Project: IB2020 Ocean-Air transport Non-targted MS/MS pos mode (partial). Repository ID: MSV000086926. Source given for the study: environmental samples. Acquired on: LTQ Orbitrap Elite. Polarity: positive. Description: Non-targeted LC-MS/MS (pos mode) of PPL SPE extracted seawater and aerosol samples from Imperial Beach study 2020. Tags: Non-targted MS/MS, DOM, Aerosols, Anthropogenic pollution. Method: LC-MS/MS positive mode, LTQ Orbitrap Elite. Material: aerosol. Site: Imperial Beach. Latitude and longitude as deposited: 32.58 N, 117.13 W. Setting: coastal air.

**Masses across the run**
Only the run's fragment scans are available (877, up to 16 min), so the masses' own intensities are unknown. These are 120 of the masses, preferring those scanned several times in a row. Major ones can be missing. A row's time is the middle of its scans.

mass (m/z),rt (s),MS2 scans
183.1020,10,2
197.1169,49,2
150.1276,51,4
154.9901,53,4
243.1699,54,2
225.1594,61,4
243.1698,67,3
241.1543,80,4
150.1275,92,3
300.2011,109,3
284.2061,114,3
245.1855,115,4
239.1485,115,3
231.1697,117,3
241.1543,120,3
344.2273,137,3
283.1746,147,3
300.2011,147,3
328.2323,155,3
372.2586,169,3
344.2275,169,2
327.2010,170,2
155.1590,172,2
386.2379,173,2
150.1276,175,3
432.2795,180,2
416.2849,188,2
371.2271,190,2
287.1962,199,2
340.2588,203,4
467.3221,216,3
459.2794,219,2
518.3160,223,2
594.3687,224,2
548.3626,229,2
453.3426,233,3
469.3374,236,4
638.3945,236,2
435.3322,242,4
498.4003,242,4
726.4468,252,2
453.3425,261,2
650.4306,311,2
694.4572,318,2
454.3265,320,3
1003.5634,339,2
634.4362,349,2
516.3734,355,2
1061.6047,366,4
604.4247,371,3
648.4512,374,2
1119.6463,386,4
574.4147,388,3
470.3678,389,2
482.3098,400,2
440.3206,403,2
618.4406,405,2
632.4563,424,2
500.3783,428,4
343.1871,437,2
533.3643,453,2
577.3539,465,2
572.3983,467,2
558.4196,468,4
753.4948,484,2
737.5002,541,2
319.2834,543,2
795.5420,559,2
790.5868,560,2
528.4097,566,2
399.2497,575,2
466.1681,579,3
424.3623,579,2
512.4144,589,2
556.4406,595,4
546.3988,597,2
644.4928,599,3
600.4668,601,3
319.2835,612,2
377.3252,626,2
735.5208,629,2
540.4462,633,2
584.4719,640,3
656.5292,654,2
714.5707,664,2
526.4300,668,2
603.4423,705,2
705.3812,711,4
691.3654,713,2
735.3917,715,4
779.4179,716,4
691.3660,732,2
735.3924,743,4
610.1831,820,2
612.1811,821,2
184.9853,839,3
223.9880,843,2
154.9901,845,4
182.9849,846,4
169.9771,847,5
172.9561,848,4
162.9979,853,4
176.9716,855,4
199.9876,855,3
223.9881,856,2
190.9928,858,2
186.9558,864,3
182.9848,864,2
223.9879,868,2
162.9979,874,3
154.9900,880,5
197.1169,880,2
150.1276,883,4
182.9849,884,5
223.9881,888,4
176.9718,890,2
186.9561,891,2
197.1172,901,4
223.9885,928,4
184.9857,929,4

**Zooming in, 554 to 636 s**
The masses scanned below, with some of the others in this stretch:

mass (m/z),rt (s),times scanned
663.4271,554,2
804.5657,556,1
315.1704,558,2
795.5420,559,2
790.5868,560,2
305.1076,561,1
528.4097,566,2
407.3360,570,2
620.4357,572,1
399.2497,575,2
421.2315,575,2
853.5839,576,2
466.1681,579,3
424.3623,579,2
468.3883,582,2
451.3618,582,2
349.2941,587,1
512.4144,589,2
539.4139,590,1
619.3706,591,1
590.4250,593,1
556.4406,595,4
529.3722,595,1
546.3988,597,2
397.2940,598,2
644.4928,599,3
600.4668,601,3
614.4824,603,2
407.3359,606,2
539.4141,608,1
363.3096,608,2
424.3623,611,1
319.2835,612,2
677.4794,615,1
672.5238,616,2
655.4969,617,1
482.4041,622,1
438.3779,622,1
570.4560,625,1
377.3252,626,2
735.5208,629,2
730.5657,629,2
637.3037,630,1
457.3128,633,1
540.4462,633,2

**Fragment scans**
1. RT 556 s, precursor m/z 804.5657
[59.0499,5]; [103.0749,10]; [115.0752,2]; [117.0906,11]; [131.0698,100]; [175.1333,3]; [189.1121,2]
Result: C39H82NO15+; most likely C39H78O15 as [M+NH4]+. No structure assigned. Estimated probability 0.77.
Possible structures for C39H78O15 [M+NH4]+ (probability): CC(O)COC(C)COC(C)COC(C)COC(C)COC(C)COC(C)COC(C)COC(C)COC(C)COC(C)COC(C)COC(C)C(=O)O (in silico) 7%; CC(O)COC(C)COC(C)COC(C)COC(C)COC(C)COC(C)COC(C)COC(C)COC(C)COC(C)COC(C)COCCC(=O)O 6%; something else 87%
Assigned peaks: m/z 59.0499 C3H7O+; m/z 103.0749 C5H11O2+; m/z 117.0906 C6H13O2+; m/z 131.0698 C6H11O3+

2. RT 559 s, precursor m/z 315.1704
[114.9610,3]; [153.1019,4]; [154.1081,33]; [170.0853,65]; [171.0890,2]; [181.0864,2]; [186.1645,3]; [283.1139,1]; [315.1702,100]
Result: Low-mass fragments fit 154.1081 C6H12N5+, 153.1019 C8H13N2O+.

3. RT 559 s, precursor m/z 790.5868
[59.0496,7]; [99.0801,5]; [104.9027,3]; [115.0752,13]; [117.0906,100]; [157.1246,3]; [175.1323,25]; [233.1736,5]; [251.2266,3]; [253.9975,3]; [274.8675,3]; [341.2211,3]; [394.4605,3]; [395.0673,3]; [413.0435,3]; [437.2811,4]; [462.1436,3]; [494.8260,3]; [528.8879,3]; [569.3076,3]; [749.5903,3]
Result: Likely CC(O)COC(C)COC(C)COC(C)COC(C)COC(C)COC(C)COC(C)COC(C)COC(C)COC(C)COC(C)COC(C)CO (C39H80O14, [M+NH4]+). Estimated probability 0.73. Likely class: Organooxygen compounds.
Possible structures for C39H80O14 [M+NH4]+ (probability): CC(O)COC(C)COC(C)COC(C)COC(C)COC(C)COC(C)COC(C)COC(C)COC(C)COC(C)COC(C)COC(C)CO 73%; something else 27%
Assigned peaks: m/z 59.0496 C3H7O+; m/z 99.0801 C6H11O+; m/z 115.0752 C6H11O2+; m/z 117.0906 C6H13O2+; m/z 175.1323 C9H19O3+; m/z 233.1736 C12H25O4+

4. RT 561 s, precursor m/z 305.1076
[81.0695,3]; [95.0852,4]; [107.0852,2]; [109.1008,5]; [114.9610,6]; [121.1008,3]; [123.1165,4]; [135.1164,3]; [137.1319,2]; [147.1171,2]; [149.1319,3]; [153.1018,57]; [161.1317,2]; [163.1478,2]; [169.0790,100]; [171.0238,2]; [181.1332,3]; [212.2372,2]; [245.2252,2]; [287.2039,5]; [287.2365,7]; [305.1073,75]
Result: Likely diazinon, CCOP(=S)(OCC)Oc1cc(C)nc(C(C)C)n1 (C12H21N2O3PS, [M+H]+). Estimated probability 0.90. Likely class: Carboxylic acids and derivatives.
Possible structures for C12H21N2O3PS [M+H]+ (probability): diazinon, CCOP(=S)(OCC)Oc1cc(C)nc(C(C)C)n1 90%; something else 10%
Assigned peaks: m/z 95.0852 C7H11+; m/z 109.1008 C8H13+; m/z 114.9610 H4O3PS+; m/z 169.0790 C8H13N2S+; m/z 305.1073 C12H22N2O3PS+ (precursor)

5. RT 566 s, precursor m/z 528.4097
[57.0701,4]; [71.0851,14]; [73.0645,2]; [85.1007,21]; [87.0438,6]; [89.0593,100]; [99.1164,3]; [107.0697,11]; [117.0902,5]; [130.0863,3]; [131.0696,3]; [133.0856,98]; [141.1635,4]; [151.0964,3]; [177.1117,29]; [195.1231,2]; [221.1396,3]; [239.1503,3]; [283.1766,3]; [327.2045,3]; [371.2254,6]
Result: C26H58NO9+; most likely C26H54O9 as [M+NH4]+. No structure assigned. Estimated probability 0.95.
Possible structures for C26H54O9 [M+NH4]+ (probability): CCCCCCCCCCC(O)COCCOCCOCCOCCOCCOCCOCCO 15%; OCCCCCCCCCCCCOCCOCCOCCOCCOCCOCCOCCO (in silico) 5%; CCCCCCCCCCCC(O)OCCOCCOCCOCCOCCOCCOCCO (in silico) 3%; something else 77%
Assigned peaks: m/z 57.0701 C4H9+; m/z 71.0851 C5H11+; m/z 85.1007 C6H13+; m/z 87.0438 C4H7O2+; m/z 89.0593 C4H9O2+; m/z 107.0697 C4H11O3+; m/z 117.0902 C6H13O2+; m/z 133.0856 C6H13O3+; m/z 177.1117 C8H17O4+; m/z 371.2254 C16H35O9+

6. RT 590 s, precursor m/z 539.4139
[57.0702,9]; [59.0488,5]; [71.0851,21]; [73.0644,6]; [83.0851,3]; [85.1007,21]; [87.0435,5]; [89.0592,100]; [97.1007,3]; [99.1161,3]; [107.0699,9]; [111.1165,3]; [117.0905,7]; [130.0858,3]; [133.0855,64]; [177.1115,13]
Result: [M+H]+ of C28H58O9; probably Octaethylene glycol monododecyl ether, CCCCCCCCCCCCOCCOCCOCCOCCOCCOCCOCCOCCO or a near isomer. Estimated probability 0.71. Likely class: Organooxygen compounds.
Assigned peaks: m/z 57.0702 C4H9+; m/z 59.0488 C3H7O+; m/z 71.0851 C5H11+; m/z 73.0644 C4H9O+; m/z 85.1007 C6H13+; m/z 87.0435 C4H7O2+; m/z 89.0592 C4H9O2+; m/z 107.0699 C4H11O3+; m/z 117.0905 C6H13O2+; m/z 133.0855 C6H13O3+; m/z 177.1115 C8H17O4+

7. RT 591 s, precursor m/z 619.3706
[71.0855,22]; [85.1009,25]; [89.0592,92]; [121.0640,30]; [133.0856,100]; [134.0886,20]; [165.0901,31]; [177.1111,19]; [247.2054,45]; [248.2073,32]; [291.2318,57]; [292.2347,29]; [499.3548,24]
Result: Low-mass fragments fit 133.0856 C6H13O3+, 121.0640 C8H9O+, 89.0592 C4H9O2+, 85.1009 C6H13+, 71.0855 C5H11+.

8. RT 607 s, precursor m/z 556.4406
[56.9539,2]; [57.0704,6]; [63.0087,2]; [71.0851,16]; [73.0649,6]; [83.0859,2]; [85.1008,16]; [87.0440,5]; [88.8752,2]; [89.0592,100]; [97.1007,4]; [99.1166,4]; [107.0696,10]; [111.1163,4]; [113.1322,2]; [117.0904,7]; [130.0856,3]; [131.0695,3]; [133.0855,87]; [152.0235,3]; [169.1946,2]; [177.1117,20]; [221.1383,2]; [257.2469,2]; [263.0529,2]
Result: This mass peaks at the same time as that of scan 6, and the two masses fit one molecule, C28H58O9, as [M+H]+ there and [M+NH4]+ here. Tentatively Octaethylene glycol monododecyl ether, CCCCCCCCCCCCOCCOCCOCCOCCOCCOCCOCCOCCO or a related isomer (C28H58O9, [M+NH4]+). Estimated probability 0.56. Likely class: Organooxygen compounds.
Assigned peaks: m/z 57.0704 C4H9+; m/z 71.0851 C5H11+; m/z 73.0649 C4H9O+; m/z 85.1008 C6H13+; m/z 87.0440 C4H7O2+; m/z 89.0592 C4H9O2+; m/z 97.1007 C7H13+; m/z 107.0696 C4H11O3+; m/z 117.0904 C6H13O2+; m/z 133.0855 C6H13O3+; m/z 177.1117 C8H17O4+

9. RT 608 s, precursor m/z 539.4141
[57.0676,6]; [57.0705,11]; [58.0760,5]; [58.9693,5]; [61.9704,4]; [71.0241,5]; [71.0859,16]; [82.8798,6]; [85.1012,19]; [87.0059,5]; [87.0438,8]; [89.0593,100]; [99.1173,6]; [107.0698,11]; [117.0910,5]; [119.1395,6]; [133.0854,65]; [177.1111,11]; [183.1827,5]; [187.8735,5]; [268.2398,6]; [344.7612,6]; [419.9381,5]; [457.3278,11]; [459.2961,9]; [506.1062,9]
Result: Tentatively Octaethylene glycol monododecyl ether, CCCCCCCCCCCCOCCOCCOCCOCCOCCOCCOCCOCCO or a related isomer (C28H58O9, [M+H]+). Estimated probability 0.68. Likely class: Organooxygen compounds.
Assigned peaks: m/z 57.0705 C4H9+; m/z 71.0859 C5H11+; m/z 85.1012 C6H13+; m/z 87.0438 C4H7O2+; m/z 89.0593 C4H9O2+; m/z 99.1173 C7H15+; m/z 107.0698 C4H11O3+; m/z 117.0910 C6H13O2+; m/z 133.0854 C6H13O3+; m/z 177.1111 C8H17O4+

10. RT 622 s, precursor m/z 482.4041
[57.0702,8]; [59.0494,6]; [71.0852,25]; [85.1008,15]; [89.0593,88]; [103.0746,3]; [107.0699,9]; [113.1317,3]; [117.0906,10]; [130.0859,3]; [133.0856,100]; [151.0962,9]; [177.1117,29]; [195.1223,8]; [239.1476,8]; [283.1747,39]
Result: C25H56NO7+; most likely C25H52O7 as [M+NH4]+. No structure assigned. Estimated probability 0.87. Likely class: Organooxygen compounds.
Possible structures for C25H52O7 [M+NH4]+ (probability): CCCCCCCCCCCCCOCCOCCOCCOCCOCCOCCO 27%; CCCCCCCCCCCC(C)OCCOCCOCCOCCOCCOCCO (in silico) 8%; something else 65%
Assigned peaks: m/z 57.0702 C4H9+; m/z 59.0494 C3H7O+; m/z 71.0852 C5H11+; m/z 85.1008 C6H13+; m/z 107.0699 C4H11O3+; m/z 117.0906 C6H13O2+; m/z 151.0962 C6H15O4+; m/z 195.1223 C8H19O5+; m/z 239.1476 C10H23O6+; m/z 283.1747 C12H27O7+

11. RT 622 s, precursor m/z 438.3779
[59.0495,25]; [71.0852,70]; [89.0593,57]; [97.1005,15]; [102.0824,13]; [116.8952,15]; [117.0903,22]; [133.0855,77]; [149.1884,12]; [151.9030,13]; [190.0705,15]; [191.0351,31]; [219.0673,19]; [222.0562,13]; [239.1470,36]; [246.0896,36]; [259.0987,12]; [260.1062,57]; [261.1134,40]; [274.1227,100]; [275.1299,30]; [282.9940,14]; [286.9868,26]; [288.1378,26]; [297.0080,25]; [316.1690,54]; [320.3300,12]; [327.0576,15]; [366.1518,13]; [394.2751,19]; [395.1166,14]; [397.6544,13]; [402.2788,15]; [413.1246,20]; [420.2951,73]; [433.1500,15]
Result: Best ion formula, uncertain: C23H52NO6+. This scan alone may not settle the call.

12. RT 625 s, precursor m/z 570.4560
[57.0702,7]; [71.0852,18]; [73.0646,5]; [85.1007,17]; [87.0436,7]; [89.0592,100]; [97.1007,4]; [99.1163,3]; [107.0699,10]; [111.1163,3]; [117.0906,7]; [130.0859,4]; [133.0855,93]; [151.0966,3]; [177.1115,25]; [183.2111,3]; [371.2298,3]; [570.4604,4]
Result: Tentatively CCCCCCCCCCCCCOCCOCCOCCOCCOCCOCCOCCOCCO or a related isomer (C29H60O9, [M+NH4]+). Estimated probability 0.52. Likely class: Organooxygen compounds.
Possible structures for C29H60O9 [M+NH4]+ (probability): CCCCCCCCCCCCCOCCOCCOCCOCCOCCOCCOCCOCCO 23%; CC(C)CCCCCCCCCCOCCOCCOCCOCCOCCOCCOCCOCCO 10%; something else 67%
Assigned peaks: m/z 57.0702 C4H9+; m/z 71.0852 C5H11+; m/z 73.0646 C4H9O+; m/z 85.1007 C6H13+; m/z 87.0436 C4H7O2+; m/z 89.0592 C4H9O2+; m/z 97.1007 C7H13+; m/z 107.0699 C4H11O3+; m/z 117.0906 C6H13O2+; m/z 133.0855 C6H13O3+; m/z 177.1115 C8H17O4+; m/z 570.4604 C29H64NO9+ (precursor)

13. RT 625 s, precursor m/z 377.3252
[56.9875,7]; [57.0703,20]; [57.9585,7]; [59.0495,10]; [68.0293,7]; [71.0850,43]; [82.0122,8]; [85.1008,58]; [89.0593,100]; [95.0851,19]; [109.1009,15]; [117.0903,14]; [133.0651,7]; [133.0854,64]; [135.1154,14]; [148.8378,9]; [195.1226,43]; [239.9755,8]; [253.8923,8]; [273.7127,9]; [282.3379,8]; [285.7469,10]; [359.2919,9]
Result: Tentatively 2-[2-[2-(2-tridecoxyethoxy)ethoxy]ethoxy]ethanol, CCCCCCCCCCCCCOCCOCCOCCOCCO or a related isomer (C21H44O5, [M+H]+). Estimated probability 0.54.
Assigned peaks: m/z 57.0703 C4H9+; m/z 59.0495 C3H7O+; m/z 71.0850 C5H11+; m/z 85.1008 C6H13+; m/z 95.0851 C7H11+; m/z 109.1009 C8H13+; m/z 117.0903 C6H13O2+; m/z 135.1154 C10H15+; m/z 195.1226 C8H19O5+

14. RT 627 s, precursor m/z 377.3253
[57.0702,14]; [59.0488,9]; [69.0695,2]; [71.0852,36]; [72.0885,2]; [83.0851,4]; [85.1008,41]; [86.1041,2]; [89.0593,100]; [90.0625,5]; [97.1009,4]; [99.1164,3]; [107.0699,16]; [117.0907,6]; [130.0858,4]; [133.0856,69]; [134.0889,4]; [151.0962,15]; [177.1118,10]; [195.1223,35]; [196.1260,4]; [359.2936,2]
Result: Tentatively 2-[2-[2-(2-tridecoxyethoxy)ethoxy]ethoxy]ethanol, CCCCCCCCCCCCCOCCOCCOCCOCCO or a related isomer (C21H44O5, [M+H]+). Estimated probability 0.57. Likely class: Organooxygen compounds.
Assigned peaks: m/z 57.0702 C4H9+; m/z 59.0488 C3H7O+; m/z 71.0852 C5H11+; m/z 85.1008 C6H13+; m/z 107.0699 C4H11O3+; m/z 117.0907 C6H13O2+; m/z 151.0962 C6H15O4+; m/z 195.1223 C8H19O5+

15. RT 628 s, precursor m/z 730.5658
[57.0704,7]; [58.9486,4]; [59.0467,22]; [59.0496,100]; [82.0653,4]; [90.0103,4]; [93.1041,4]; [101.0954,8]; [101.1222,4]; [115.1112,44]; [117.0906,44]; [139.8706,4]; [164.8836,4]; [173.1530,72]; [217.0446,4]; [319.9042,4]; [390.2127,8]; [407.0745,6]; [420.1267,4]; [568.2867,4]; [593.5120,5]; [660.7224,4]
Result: C37H80NO12+; most likely C37H76O12 as [M+NH4]+. No structure assigned. Estimated probability 0.82. Likely class: Organooxygen compounds.
Possible structures for C37H76O12 [M+NH4]+ (probability): CCCCOCC(C)OCC(C)OCC(C)OCC(C)OCC(C)OCC(C)OCC(C)OCC(C)OCC(C)OCC(C)OCC(C)O 34%; CCCCOC(C)COC(C)COC(C)COC(C)COC(C)COC(C)COC(C)COC(C)COC(C)COC(C)COC(C)CO 23%; CCCCOCCCOCCCOCCCOCCCOCCCOCCCOCCCOCCCOCCCOCCCOCCCO 4%; something else 39%
Assigned peaks: m/z 57.0704 C4H9+; m/z 59.0496 C3H7O+; m/z 101.0954 C6H13O+; m/z 115.1112 C7H15O+; m/z 117.0906 C6H13O2+; m/z 173.1530 C10H21O2+

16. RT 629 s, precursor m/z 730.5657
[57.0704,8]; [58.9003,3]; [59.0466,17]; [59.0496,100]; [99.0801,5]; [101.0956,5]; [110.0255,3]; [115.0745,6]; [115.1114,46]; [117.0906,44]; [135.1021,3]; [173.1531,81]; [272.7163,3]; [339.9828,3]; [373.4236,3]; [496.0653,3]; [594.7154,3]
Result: Tentatively CCCCOCC(C)OCC(C)OCC(C)OCC(C)OCC(C)OCC(C)OCC(C)OCC(C)OCC(C)OCC(C)OCC(C)O or a related isomer (C37H76O12, [M+NH4]+). Estimated probability 0.50. Likely class: Organooxygen compounds.
Possible structures for C37H76O12 [M+NH4]+ (probability): CCCCOCC(C)OCC(C)OCC(C)OCC(C)OCC(C)OCC(C)OCC(C)OCC(C)OCC(C)OCC(C)OCC(C)O 34%; CCCCOC(C)COC(C)COC(C)COC(C)COC(C)COC(C)COC(C)COC(C)COC(C)COC(C)COC(C)CO 23%; CCCCOCCCOCCCOCCCOCCCOCCCOCCCOCCCOCCCOCCCOCCCOCCCO 4%; something else 39%
Assigned peaks: m/z 57.0704 C4H9+; m/z 59.0496 C3H7O+; m/z 99.0801 C6H11O+; m/z 101.0956 C6H13O+; m/z 115.0745 C6H11O2+; m/z 115.1114 C7H15O+; m/z 117.0906 C6H13O2+; m/z 173.1531 C10H21O2+

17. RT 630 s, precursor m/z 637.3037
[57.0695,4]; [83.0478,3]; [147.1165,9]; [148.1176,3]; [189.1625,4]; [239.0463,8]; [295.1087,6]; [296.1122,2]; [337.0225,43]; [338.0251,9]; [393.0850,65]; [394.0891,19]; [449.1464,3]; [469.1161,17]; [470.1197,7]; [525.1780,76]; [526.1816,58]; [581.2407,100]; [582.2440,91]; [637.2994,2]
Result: Best ion formula, uncertain: C33H51O8P2+. Estimated probability 0.58.
Possible structures for C33H50O8P2 [M+H]+ (probability): CC(C)(C)c1ccc(OP2(=O)OCC3(CO2)COP(=O)(Oc2ccc(C(C)(C)C)cc2C(C)(C)C)OC3)c(C(C)(C)C)c1 47%; something else 53%
Assigned peaks: m/z 147.1165 C11H15+; m/z 189.1625 C14H21+; m/z 239.0463 C11H12O4P+; m/z 295.1087 C15H20O4P+; m/z 337.0225 C11H15O8P2+; m/z 393.0850 C15H23O8P2+; m/z 469.1161 C21H27O8P2+; m/z 525.1780 C25H35O8P2+; m/z 581.2407 C29H43O8P2+ (loss of C4H8); m/z 637.2994 C33H51O8P2+ (precursor)

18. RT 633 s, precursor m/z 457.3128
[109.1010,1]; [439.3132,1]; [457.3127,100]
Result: The ion is C23H46NaO7+. This ion alone may not settle the call.

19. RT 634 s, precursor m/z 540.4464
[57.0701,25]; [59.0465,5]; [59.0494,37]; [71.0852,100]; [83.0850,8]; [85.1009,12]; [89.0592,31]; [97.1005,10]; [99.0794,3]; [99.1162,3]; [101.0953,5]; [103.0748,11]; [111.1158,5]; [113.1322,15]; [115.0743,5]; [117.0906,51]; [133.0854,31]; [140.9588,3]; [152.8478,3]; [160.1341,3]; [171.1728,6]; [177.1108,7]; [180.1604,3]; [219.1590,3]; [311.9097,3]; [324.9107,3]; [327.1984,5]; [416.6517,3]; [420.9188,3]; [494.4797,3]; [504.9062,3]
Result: Tentatively CCCCCCCCCCCCOCC(C)OCC(C)OCCOCCOCCOCCOCCO or a related isomer (C28H58O8, [M+NH4]+). Estimated probability 0.51. Likely class: Organooxygen compounds.
Assigned peaks: m/z 57.0701 C4H9+; m/z 59.0494 C3H7O+; m/z 71.0852 C5H11+; m/z 83.0850 C6H11+; m/z 85.1009 C6H13+; m/z 97.1005 C7H13+; m/z 101.0953 C6H13O+; m/z 103.0748 C5H11O2+; m/z 111.1158 C8H15+; m/z 113.1322 C8H17+; m/z 115.0743 C6H11O2+; m/z 117.0906 C6H13O2+; m/z 171.1728 C11H23O+

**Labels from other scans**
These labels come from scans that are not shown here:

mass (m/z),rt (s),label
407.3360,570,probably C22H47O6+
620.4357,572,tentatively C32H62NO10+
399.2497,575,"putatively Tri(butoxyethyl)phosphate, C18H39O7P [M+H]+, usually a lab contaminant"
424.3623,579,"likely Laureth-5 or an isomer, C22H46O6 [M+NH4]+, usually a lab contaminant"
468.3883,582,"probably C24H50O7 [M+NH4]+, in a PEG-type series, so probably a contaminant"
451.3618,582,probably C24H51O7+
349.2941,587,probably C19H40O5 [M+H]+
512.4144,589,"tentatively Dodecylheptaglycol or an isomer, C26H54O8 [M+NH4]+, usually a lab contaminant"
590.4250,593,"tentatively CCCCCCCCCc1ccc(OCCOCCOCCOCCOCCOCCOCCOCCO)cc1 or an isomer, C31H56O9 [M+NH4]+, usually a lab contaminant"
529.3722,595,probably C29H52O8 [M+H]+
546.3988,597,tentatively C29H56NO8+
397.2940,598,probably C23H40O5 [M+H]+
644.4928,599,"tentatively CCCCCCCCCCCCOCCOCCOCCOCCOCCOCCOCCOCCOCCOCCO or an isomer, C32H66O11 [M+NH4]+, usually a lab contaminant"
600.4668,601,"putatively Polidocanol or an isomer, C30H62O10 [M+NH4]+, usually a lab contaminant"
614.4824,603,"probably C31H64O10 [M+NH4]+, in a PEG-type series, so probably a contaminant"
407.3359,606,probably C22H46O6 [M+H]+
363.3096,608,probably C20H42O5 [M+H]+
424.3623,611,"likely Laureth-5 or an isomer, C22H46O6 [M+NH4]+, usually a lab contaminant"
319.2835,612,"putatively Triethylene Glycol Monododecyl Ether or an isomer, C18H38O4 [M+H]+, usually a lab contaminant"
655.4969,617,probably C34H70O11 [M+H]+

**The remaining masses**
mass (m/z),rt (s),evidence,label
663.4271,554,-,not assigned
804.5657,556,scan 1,probably C39H78O15 [M+NH4]+
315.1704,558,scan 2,not assigned
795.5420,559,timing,"probably [M+Na]+ of the molecule that gives 790.5868 (C39H80O14), usually a lab contaminant"
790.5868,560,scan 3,"likely CC(O)COC(C)COC(C)COC(C)COC(C)COC(C)COC(C)COC(C)COC(C)COC(C)COC(C)COC(C)COC(C)CO, C39H80O14 [M+NH4]+, usually a lab contaminant"
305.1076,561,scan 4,"likely diazinon, C12H21N2O3PS [M+H]+"
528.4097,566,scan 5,probably C26H54O9 [M+NH4]+
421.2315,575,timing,"probably [M+Na]+ of the molecule that gives 399.2497 (putatively Tri(butoxyethyl)phosphate), usually a lab contaminant"
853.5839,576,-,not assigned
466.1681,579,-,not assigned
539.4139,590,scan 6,"likely Octaethylene glycol monododecyl ether or an isomer, C28H58O9 [M+H]+, usually a lab contaminant"
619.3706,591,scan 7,not assigned
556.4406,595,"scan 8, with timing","probably [M+NH4]+ of the molecule that gives 539.4139 (likely Octaethylene glycol monododecyl ether or an isomer), usually a lab contaminant"
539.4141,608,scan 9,"tentatively Octaethylene glycol monododecyl ether or an isomer, C28H58O9 [M+H]+, usually a lab contaminant"
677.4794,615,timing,probably [M+Na]+ of the molecule that gives 655.4969 (C34H70O11)
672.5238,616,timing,probably [M+NH4]+ of the molecule that gives 655.4969 (C34H70O11)
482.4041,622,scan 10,"probably C25H52O7 [M+NH4]+, in a PEG-type series, so probably a contaminant"
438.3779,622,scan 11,"tentatively C23H52NO6+, in a PEG-type series, so probably a contaminant"
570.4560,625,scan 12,"tentatively CCCCCCCCCCCCCOCCOCCOCCOCCOCCOCCOCCOCCO or an isomer, C29H60O9 [M+NH4]+, usually a lab contaminant"
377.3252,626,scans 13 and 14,"tentatively 2-[2-[2-(2-tridecoxyethoxy)ethoxy]ethoxy]ethanol or an isomer, C21H44O5 [M+H]+, usually a lab contaminant"
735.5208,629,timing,"probably [M+Na]+ of the molecule that gives 730.5657 (C37H76O12), usually a lab contaminant"
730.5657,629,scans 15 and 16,"tentatively CCCCOCC(C)OCC(C)OCC(C)OCC(C)OCC(C)OCC(C)OCC(C)OCC(C)OCC(C)OCC(C)OCC(C)O or an isomer, C37H76O12 [M+NH4]+, usually a lab contaminant"
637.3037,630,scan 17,tentatively C33H51O8P2+
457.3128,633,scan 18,probably C23H46NaO7+
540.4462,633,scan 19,"tentatively CCCCCCCCCCCCOCC(C)OCC(C)OCCOCCOCCOCCOCCO or an isomer, C28H58O8 [M+NH4]+, usually a lab contaminant"

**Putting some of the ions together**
- At 560 s, 2 masses probably come from one molecule, likely CC(O)COC(C)COC(C)COC(C)COC(C)COC(C)COC(C)COC(C)COC(C)COC(C)COC(C)COC(C)COC(C)CO (C39H80O14), usually a lab contaminant: 790.5868 [M+NH4]+ and 795.5420 [M+Na]+.
- At 575 s, 2 masses probably come from one molecule, putatively Tri(butoxyethyl)phosphate (C18H39O7P), usually a lab contaminant: 399.2497 [M+H]+ and 421.2315 [M+Na]+.
- At 590 s, 2 masses probably come from one molecule, likely Octaethylene glycol monododecyl ether or an isomer (C28H58O9), usually a lab contaminant: 539.4139 [M+H]+ and 556.4406 [M+NH4]+.
- At 617 s, 3 masses probably come from one molecule, C34H70O11: 655.4969 [M+H]+, 677.4794 [M+Na]+ and 672.5238 [M+NH4]+.
- At 629 s, 2 masses probably come from one molecule, tentatively CCCCOCC(C)OCC(C)OCC(C)OCC(C)OCC(C)OCC(C)OCC(C)OCC(C)OCC(C)OCC(C)OCC(C)O or an isomer (C37H76O12), usually a lab contaminant: 730.5657 [M+NH4]+ and 735.5208 [M+Na]+.